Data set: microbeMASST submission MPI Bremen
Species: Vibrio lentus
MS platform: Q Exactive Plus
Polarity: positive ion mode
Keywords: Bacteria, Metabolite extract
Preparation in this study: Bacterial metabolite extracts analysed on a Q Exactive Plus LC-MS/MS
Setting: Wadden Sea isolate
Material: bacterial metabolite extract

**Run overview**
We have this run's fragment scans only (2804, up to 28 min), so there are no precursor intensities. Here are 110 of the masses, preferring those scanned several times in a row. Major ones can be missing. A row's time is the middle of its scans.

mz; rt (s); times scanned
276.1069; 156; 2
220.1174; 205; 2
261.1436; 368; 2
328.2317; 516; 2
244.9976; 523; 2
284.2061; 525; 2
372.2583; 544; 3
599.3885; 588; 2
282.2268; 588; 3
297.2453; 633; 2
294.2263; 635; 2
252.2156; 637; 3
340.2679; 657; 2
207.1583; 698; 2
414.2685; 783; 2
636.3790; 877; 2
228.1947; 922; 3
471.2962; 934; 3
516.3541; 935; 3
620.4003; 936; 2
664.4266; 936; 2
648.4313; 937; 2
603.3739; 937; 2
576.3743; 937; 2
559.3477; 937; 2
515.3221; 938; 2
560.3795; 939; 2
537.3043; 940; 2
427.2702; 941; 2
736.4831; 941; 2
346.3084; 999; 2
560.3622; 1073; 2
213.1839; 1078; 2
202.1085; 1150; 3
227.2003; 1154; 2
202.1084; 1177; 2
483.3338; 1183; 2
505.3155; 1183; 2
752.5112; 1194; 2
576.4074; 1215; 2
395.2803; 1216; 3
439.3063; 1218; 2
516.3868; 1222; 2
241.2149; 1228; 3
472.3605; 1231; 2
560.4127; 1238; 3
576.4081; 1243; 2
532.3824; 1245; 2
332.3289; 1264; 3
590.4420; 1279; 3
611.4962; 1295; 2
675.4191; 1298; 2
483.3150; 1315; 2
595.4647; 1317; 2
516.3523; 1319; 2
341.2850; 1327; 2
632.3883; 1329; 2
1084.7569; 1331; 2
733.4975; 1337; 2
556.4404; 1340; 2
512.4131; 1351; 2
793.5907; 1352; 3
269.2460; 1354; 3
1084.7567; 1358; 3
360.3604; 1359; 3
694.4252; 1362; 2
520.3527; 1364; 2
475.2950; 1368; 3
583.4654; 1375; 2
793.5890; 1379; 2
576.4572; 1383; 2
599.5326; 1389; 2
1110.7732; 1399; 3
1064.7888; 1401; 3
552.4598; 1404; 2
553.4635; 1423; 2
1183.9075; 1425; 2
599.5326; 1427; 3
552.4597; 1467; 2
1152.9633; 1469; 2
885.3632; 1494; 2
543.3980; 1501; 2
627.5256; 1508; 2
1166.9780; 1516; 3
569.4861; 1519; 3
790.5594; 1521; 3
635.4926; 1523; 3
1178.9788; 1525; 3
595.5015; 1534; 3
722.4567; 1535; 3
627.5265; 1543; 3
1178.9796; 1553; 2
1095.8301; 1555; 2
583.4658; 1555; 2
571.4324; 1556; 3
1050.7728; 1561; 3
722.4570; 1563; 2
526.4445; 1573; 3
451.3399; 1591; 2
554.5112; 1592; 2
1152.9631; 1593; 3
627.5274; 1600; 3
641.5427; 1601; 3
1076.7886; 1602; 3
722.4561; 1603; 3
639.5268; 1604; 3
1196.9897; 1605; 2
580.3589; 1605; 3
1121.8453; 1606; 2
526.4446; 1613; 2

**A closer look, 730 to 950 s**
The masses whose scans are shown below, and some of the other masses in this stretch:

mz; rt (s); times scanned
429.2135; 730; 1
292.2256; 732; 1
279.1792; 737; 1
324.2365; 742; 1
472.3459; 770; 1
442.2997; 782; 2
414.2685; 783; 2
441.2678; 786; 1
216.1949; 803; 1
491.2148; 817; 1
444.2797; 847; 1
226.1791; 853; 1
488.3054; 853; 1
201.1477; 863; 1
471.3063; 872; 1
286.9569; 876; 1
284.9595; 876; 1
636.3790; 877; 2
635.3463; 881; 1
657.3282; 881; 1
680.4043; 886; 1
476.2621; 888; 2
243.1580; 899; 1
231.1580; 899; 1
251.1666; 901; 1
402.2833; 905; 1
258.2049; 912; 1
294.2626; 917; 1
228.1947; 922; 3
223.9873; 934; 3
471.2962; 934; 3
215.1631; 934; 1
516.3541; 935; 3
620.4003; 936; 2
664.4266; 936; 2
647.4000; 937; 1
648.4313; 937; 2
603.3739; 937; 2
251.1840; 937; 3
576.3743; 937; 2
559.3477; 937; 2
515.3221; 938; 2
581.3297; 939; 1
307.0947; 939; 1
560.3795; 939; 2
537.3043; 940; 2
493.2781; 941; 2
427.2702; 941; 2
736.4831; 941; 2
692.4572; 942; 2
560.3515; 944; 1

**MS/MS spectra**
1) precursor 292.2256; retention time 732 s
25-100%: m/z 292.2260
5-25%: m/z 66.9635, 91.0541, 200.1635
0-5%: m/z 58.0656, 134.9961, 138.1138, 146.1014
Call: C18H30NO2+; most likely C18H30NO2 as [M]+. No structure assigned. Estimated probability 0.90. Class: Benzene and substituted derivatives.
Peak assignments:
  58.0656 = C3H8N+
  91.0541 = C7H7+
  200.1635 = C11H22NO2+
  292.2260 = C18H30NO2+ precursor
Chance of each structure for C18H30NO2 [M]+:
  13% C[N+](C)(CCCCCCCCC(=O)O)Cc1ccccc1 (in silico)
  87% other

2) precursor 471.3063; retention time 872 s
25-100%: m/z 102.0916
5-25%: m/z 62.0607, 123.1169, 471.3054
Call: Tentative composition C24H43N2O7+. Estimated probability 0.80.
Peak assignments:
  62.0607 = C2H8NO+
  102.0916 = C5H12NO+
  123.1169 = C9H15+
  471.3054 = C24H43N2O7+ precursor

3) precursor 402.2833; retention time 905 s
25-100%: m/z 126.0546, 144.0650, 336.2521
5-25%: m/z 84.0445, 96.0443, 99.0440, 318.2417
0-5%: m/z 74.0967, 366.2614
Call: Composition C21H40NO6+; not identified further. Estimated probability 0.90.
Peak assignments:
  74.0967 = C4H12N+
  84.0445 = C4H6NO+
  96.0443 = C5H6NO+
  99.0440 = C5H7O2+
  126.0546 = C6H8NO2+
  144.0650 = C6H10NO3+
  318.2417 = C20H32NO2+
  336.2521 = C20H34NO3+

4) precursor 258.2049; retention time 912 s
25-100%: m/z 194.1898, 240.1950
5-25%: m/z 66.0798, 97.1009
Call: C14H28NO3+; most likely C14H27NO3 as [M+H]+. No structure assigned. Estimated probability 0.89.
Peak assignments:
  97.1009 = C7H13+
  194.1898 = C13H24N+
  240.1950 = C14H26NO2+

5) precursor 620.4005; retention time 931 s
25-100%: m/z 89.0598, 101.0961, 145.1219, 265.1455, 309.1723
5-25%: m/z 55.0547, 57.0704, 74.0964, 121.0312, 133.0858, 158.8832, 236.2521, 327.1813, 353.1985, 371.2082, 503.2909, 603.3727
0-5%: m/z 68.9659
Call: Tentative composition C28H62NO11S+. Estimated probability 0.80.
Peak assignments:
  55.0547 = C4H7+
  57.0704 = C4H9+
  89.0598 = C4H9O2+
  101.0961 = C6H13O+
  121.0312 = C4H9O2S+
  133.0858 = C6H13O3+
  145.1219 = C8H17O2+
  309.1723 = C14H29O5S+
  371.2082 = C16H35O7S+

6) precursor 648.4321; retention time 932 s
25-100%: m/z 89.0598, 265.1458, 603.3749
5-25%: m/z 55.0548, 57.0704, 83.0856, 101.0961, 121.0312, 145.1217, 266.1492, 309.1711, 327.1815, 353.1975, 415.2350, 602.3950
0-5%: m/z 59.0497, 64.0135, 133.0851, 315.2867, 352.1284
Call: Tentative composition C30H66NO11S+. Estimated probability 0.51.
Peak assignments:
  55.0548 = C4H7+
  57.0704 = C4H9+
  59.0497 = C3H7O+
  83.0856 = C6H11+
  89.0598 = C4H9O2+
  101.0961 = C6H13O+
  121.0312 = C4H9O2S+
  133.0851 = C6H13O3+
  145.1217 = C8H17O2+
  353.1975 = C16H33O6S+
  415.2350 = C18H39O8S+
  602.3950 = C28H60NO10S+
  603.3749 = C28H59O11S+

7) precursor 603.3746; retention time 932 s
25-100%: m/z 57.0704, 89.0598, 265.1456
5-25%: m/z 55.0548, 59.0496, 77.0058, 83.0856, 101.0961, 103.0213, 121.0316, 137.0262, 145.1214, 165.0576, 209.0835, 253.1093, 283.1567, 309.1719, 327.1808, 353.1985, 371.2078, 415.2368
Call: Tentative composition C28H59O11S+. Another ion of the same compound would help confirm this. Estimated probability 0.78.
Peak assignments:
  55.0548 = C4H7+
  57.0704 = C4H9+
  59.0496 = C3H7O+
  77.0058 = C2H5OS+
  83.0856 = C6H11+
  89.0598 = C4H9O2+
  101.0961 = C6H13O+
  103.0213 = C4H7OS+
  121.0316 = C4H9O2S+
  137.0262 = C4H9O3S+
  145.1214 = C8H17O2+
  165.0576 = C6H13O3S+
  209.0835 = C8H17O4S+
  253.1093 = C10H21O5S+
  265.1456 = C12H25O4S+
  283.1567 = C12H27O5S+
  309.1719 = C14H29O5S+
  327.1808 = C17H27O6+
  353.1985 = C16H33O6S+
  415.2368 = C18H39O8S+

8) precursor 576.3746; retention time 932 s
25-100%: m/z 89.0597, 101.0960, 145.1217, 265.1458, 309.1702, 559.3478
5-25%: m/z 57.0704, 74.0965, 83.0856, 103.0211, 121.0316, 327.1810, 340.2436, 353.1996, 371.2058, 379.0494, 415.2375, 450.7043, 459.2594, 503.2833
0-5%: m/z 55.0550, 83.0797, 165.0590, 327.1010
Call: C26H58NO10S+; most likely C26H54O10S as [M+NH4]+. No structure assigned. Estimated probability 0.75.
Peak assignments:
  55.0550 = C4H7+
  57.0704 = C4H9+
  83.0856 = C6H11+
  89.0597 = C4H9O2+
  101.0960 = C6H13O+
  103.0211 = C4H7OS+
  121.0316 = C4H9O2S+
  145.1217 = C8H17O2+
  309.1702 = C17H25O5+

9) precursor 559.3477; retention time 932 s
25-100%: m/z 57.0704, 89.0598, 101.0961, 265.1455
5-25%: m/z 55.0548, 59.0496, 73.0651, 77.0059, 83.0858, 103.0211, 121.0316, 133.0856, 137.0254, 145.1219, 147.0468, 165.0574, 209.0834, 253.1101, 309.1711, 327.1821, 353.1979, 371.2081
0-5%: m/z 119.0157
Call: Comes out with scan 8, and together they fit one molecule, C26H54O10S, as [M+NH4]+ there and [M+H]+ here. So this ion is probably C26H55O10S+.
Peak assignments:
  55.0548 = C4H7+
  57.0704 = C4H9+
  59.0496 = C3H7O+
  73.0651 = C4H9O+
  77.0059 = C2H5OS+
  83.0858 = C6H11+
  89.0598 = C4H9O2+
  101.0961 = C6H13O+
  103.0211 = C4H7OS+
  119.0157 = C4H7O2S+
  121.0316 = C4H9O2S+
  133.0856 = C6H13O3+
  145.1219 = C8H17O2+
  147.0468 = C6H11O2S+
  165.0574 = C6H13O3S+
  209.0834 = C8H17O4S+
  253.1101 = C10H21O5S+
  265.1455 = C12H25O4S+
  327.1821 = C14H31O6S+
  353.1979 = C16H33O6S+
  371.2081 = C16H35O7S+

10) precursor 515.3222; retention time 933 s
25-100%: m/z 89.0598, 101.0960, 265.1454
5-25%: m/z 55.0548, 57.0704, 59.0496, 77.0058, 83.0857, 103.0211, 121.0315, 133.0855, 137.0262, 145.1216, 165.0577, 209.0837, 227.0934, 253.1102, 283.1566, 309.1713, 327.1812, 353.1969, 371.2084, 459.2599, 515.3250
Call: Tentative composition C24H51O9S+. Another ion of the same compound would help confirm this. Estimated probability 0.68.
Peak assignments:
  55.0548 = C4H7+
  57.0704 = C4H9+
  59.0496 = C3H7O+
  77.0058 = C2H5OS+
  83.0857 = C6H11+
  89.0598 = C4H9O2+
  101.0960 = C6H13O+
  103.0211 = C4H7OS+
  121.0315 = C4H9O2S+
  133.0855 = C6H13O3+
  137.0262 = C4H9O3S+
  145.1216 = C8H17O2+
  165.0577 = C6H13O3S+
  209.0837 = C8H17O4S+
  253.1102 = C10H21O5S+
  283.1566 = C12H27O5S+
  371.2084 = C16H35O7S+
  459.2599 = C20H43O9S+
  515.3250 = C24H51O9S+ precursor

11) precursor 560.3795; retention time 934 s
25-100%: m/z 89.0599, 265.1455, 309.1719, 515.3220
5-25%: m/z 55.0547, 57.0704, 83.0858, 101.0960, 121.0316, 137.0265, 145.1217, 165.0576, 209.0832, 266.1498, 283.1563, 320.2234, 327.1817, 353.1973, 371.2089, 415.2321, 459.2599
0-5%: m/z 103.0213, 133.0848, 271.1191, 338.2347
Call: Tentative composition C26H58NO9S+. This scan alone may not settle the call.

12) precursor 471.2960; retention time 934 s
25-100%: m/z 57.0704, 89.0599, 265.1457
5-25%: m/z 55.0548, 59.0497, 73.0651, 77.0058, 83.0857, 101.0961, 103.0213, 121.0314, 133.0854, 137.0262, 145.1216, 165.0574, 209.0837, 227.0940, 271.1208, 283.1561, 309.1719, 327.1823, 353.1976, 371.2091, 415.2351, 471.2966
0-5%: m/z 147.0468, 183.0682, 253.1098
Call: C22H47O8S+; most likely C22H46O8S as [M+H]+. No structure assigned. Another ion of the same compound would help confirm this. Estimated probability 0.73.
Peak assignments:
  55.0548 = C4H7+
  57.0704 = C4H9+
  59.0497 = C3H7O+
  73.0651 = C4H9O+
  77.0058 = C2H5OS+
  83.0857 = C6H11+
  89.0599 = C4H9O2+
  101.0961 = C6H13O+
  103.0213 = C4H7OS+
  121.0314 = C4H9O2S+
  133.0854 = C6H13O3+
  137.0262 = C4H9O3S+
  145.1216 = C8H17O2+
  147.0468 = C6H11O2S+
  165.0574 = C6H13O3S+
  183.0682 = C6H15O4S+
  209.0837 = C8H17O4S+
  227.0940 = C8H19O5S+
  253.1098 = C10H21O5S+
  265.1457 = C12H25O4S+
  271.1208 = C10H23O6S+
  283.1561 = C12H27O5S+
  309.1719 = C14H29O5S+
  327.1823 = C14H31O6S+
  353.1976 = C16H33O6S+
  371.2091 = C16H35O7S+
  415.2351 = C18H39O8S+
  471.2966 = C22H47O8S+ precursor

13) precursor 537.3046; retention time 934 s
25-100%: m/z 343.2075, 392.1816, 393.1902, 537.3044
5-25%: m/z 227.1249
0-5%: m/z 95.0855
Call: Tentative composition C24H50NaO9S+. Another ion of the same compound would help confirm this. Estimated probability 0.75.
Peak assignments:
  95.0855 = C7H11+
  227.1249 = C10H20NaO4+
  343.2075 = C16H32NaO6+
  393.1902 = C16H34NaO7S+
  537.3044 = C24H50NaO9S+ precursor

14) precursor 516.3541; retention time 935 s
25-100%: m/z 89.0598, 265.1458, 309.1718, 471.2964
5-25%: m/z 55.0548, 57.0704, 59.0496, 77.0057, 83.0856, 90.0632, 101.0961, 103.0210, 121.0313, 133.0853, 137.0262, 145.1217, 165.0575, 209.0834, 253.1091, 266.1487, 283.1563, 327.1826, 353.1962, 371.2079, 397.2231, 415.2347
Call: C24H54NO8S+; most likely C24H50O8S as [M+NH4]+. No structure assigned. Estimated probability 0.72.
Peak assignments:
  55.0548 = C4H7+
  57.0704 = C4H9+
  59.0496 = C3H7O+
  77.0057 = C2H5OS+
  83.0856 = C6H11+
  89.0598 = C4H9O2+
  101.0961 = C6H13O+
  103.0210 = C4H7OS+
  121.0313 = C4H9O2S+
  133.0853 = C6H13O3+
  137.0262 = C4H9O3S+
  145.1217 = C8H17O2+
  165.0575 = C6H13O3S+
  209.0834 = C8H17O4S+
  327.1826 = C14H31O6S+
  371.2079 = C16H35O7S+
  415.2347 = C18H39O8S+
  471.2964 = C22H47O8S+

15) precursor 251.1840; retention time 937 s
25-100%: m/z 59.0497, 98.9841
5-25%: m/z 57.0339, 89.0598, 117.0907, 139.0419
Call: Composition C12H27O5+; not identified further. Some main peaks are unassigned, so the spectrum may be mixed.

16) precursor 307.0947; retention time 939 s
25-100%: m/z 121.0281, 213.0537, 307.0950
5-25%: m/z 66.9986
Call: C19H15O4+; most likely C19H14O4 as [M+H]+. No structure assigned. Estimated probability 0.97. Class: Benzene and substituted derivatives.
Peak assignments:
  121.0281 = C7H5O2+
  213.0537 = C13H9O3+
  307.0950 = C19H15O4+ precursor
Chance of each structure for C19H14O4 [M+H]+:
  15% O=C(c1ccc(O)cc1)c1ccc(O)cc1-c1ccc(O)cc1
  4% [4-(4-hydroxyphenoxy)phenyl]-(4-hydroxyphenyl)methanone, O=C(c1ccc(O)cc1)c1ccc(Oc2ccc(O)cc2)cc1
  81% other

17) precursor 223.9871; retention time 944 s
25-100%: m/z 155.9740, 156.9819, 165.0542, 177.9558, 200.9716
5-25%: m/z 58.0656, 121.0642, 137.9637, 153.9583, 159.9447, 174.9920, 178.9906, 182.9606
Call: Likely inorganic or metal-containing ion. Estimated probability 0.80.

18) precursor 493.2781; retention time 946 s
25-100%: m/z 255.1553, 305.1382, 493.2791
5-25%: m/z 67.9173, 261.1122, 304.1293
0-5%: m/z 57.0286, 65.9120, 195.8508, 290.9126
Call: Tentative composition C22H46NaO8S+. This scan alone may not settle the call.

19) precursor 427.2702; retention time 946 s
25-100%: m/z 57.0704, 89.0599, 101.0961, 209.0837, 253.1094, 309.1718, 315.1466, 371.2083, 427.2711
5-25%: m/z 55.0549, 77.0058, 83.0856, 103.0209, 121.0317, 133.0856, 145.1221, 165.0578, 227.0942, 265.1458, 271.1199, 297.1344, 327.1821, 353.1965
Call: C20H43O7S+; most likely C20H42O7S as [M+H]+. No structure assigned. Estimated probability 0.81. Class: Organooxygen compounds.
Peak assignments:
  55.0549 = C4H7+
  57.0704 = C4H9+
  77.0058 = C2H5OS+
  83.0856 = C6H11+
  89.0599 = C4H9O2+
  101.0961 = C6H13O+
  103.0209 = C4H7OS+
  121.0317 = C4H9O2S+
  133.0856 = C6H13O3+
  145.1221 = C8H17O2+
  165.0578 = C6H13O3S+
  209.0837 = C8H17O4S+
  227.0942 = C8H19O5S+
  253.1094 = C10H21O5S+
  265.1458 = C12H25O4S+
  271.1199 = C10H23O6S+
  309.1718 = C14H29O5S+
  315.1466 = C12H27O7S+
  327.1821 = C14H31O6S+
  371.2083 = C16H35O7S+
  427.2711 = C20H43O7S+ precursor
Chance of each structure for C20H42O7S [M+H]+:
  11% CCCCOCCOCCOCCS(=O)CCOCCOCCOCCCC (in silico)
  89% other

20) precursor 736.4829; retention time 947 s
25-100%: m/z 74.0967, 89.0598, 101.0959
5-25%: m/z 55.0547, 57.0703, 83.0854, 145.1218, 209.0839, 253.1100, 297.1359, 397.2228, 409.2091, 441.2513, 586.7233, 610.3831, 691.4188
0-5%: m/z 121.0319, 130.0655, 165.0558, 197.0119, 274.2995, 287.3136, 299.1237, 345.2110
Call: By mass alone: 145.1218 C8H17O2+, 101.0959 C6H13O+, 89.0598 C4H9O2+, 83.0854 C6H11+, 74.0967 C4H12N+, 57.0703 C4H9+, 55.0547 C4H7+. Often a marker: 89.0598 (polyethylene glycol unit); isomers are possible. Formula: undetermined. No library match.

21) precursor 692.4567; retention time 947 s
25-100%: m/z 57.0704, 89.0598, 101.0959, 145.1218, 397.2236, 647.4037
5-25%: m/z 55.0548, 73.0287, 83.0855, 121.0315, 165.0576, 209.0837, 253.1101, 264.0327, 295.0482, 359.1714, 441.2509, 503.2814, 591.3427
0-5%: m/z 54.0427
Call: By mass alone: 145.1218 C8H17O2+, 101.0959 C6H13O+, 89.0598 C4H9O2+, 83.0855 C6H11+, 73.0287 C3H5O2+, 57.0704 C4H9+, 55.0548 C4H7+. Often a marker: 89.0598 (polyethylene glycol unit); isomers are possible. Formula: undetermined. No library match.

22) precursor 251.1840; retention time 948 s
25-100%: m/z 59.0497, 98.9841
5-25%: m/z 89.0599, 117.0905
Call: Composition C12H27O5+; not identified further. Estimated probability 0.96. Class: Organooxygen compounds.
Peak assignments:
  59.0497 = C3H7O+
  89.0599 = C4H9O2+
  117.0905 = C6H13O2+

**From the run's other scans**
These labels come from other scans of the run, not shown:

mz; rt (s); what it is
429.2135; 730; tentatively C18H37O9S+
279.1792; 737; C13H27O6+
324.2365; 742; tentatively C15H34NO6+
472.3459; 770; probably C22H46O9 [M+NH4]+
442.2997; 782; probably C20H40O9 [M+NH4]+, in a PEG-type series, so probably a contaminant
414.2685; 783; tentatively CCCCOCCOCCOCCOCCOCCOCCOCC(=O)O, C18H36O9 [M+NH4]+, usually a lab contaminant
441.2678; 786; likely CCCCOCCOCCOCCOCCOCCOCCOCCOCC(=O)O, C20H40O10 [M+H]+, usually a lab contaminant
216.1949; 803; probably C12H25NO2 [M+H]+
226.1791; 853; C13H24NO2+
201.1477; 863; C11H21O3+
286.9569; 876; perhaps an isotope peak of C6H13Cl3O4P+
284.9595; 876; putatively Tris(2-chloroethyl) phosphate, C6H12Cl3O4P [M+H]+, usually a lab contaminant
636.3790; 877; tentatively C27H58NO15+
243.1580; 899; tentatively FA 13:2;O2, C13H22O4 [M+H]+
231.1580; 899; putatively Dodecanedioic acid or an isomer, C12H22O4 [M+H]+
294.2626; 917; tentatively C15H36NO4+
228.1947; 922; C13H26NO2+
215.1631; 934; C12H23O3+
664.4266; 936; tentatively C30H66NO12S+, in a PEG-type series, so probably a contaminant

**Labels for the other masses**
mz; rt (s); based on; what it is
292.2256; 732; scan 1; probably C18H30NO2 [M]+
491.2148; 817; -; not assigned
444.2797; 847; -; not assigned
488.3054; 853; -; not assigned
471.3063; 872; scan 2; tentatively C24H43N2O7+
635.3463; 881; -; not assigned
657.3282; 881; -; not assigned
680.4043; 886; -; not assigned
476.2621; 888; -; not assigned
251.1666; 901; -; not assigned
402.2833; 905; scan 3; C21H40NO6+
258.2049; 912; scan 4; probably C14H27NO3 [M+H]+
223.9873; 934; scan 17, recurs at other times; probably an inorganic or metal-containing ion (perhaps background, or a peak's tail)
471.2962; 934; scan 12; probably C22H46O8S [M+H]+, in a PEG-type series, so probably a contaminant
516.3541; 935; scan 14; probably C24H50O8S [M+NH4]+, in a PEG-type series, so probably a contaminant
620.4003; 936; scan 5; tentatively C28H62NO11S+, in a PEG-type series, so probably a contaminant
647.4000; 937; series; likely an ethoxylated polymer, in a series 44.026 Da apart in neutral mass
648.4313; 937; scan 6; tentatively C30H66NO11S+, in a PEG-type series, so probably a contaminant
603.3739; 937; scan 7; tentatively C28H59O11S+, in a PEG-type series, so probably a contaminant
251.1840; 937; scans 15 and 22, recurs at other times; probably C12H27O5+ (the spectrum may be mixed) (perhaps background, or a peak's tail)
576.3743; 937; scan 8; probably C26H54O10S [M+NH4]+, in a PEG-type series, so probably a contaminant
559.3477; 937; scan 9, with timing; probably [M+H]+ of the molecule that gives 576.3743 (C26H54O10S), in a PEG-type series, so probably a contaminant
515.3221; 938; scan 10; tentatively C24H51O9S+, in a PEG-type series, so probably a contaminant
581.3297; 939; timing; probably [M+Na]+ of the molecule that gives 576.3743 (C26H54O10S), in a PEG-type series, so probably a contaminant
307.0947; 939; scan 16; probably C19H14O4 [M+H]+
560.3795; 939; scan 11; tentatively C26H58NO9S+, in a PEG-type series, so probably a contaminant
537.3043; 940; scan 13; tentatively C24H50NaO9S+, in a PEG-type series, so probably a contaminant
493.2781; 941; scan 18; tentatively C22H46NaO8S+, in a PEG-type series, so probably a contaminant
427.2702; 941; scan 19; probably C20H42O7S [M+H]+, in a PEG-type series, so probably a contaminant
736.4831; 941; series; likely an ethoxylated polymer, in a series 44.026 Da apart in neutral mass
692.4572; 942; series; likely an ethoxylated polymer, in a series 44.026 Da apart in neutral mass
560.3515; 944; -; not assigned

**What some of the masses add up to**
- At 937 s, 3 masses probably come from one molecule, C26H54O10S, in a PEG-type series, so probably a contaminant: 576.3743 [M+NH4]+, 559.3477 [M+H]+ and 581.3297 [M+Na]+.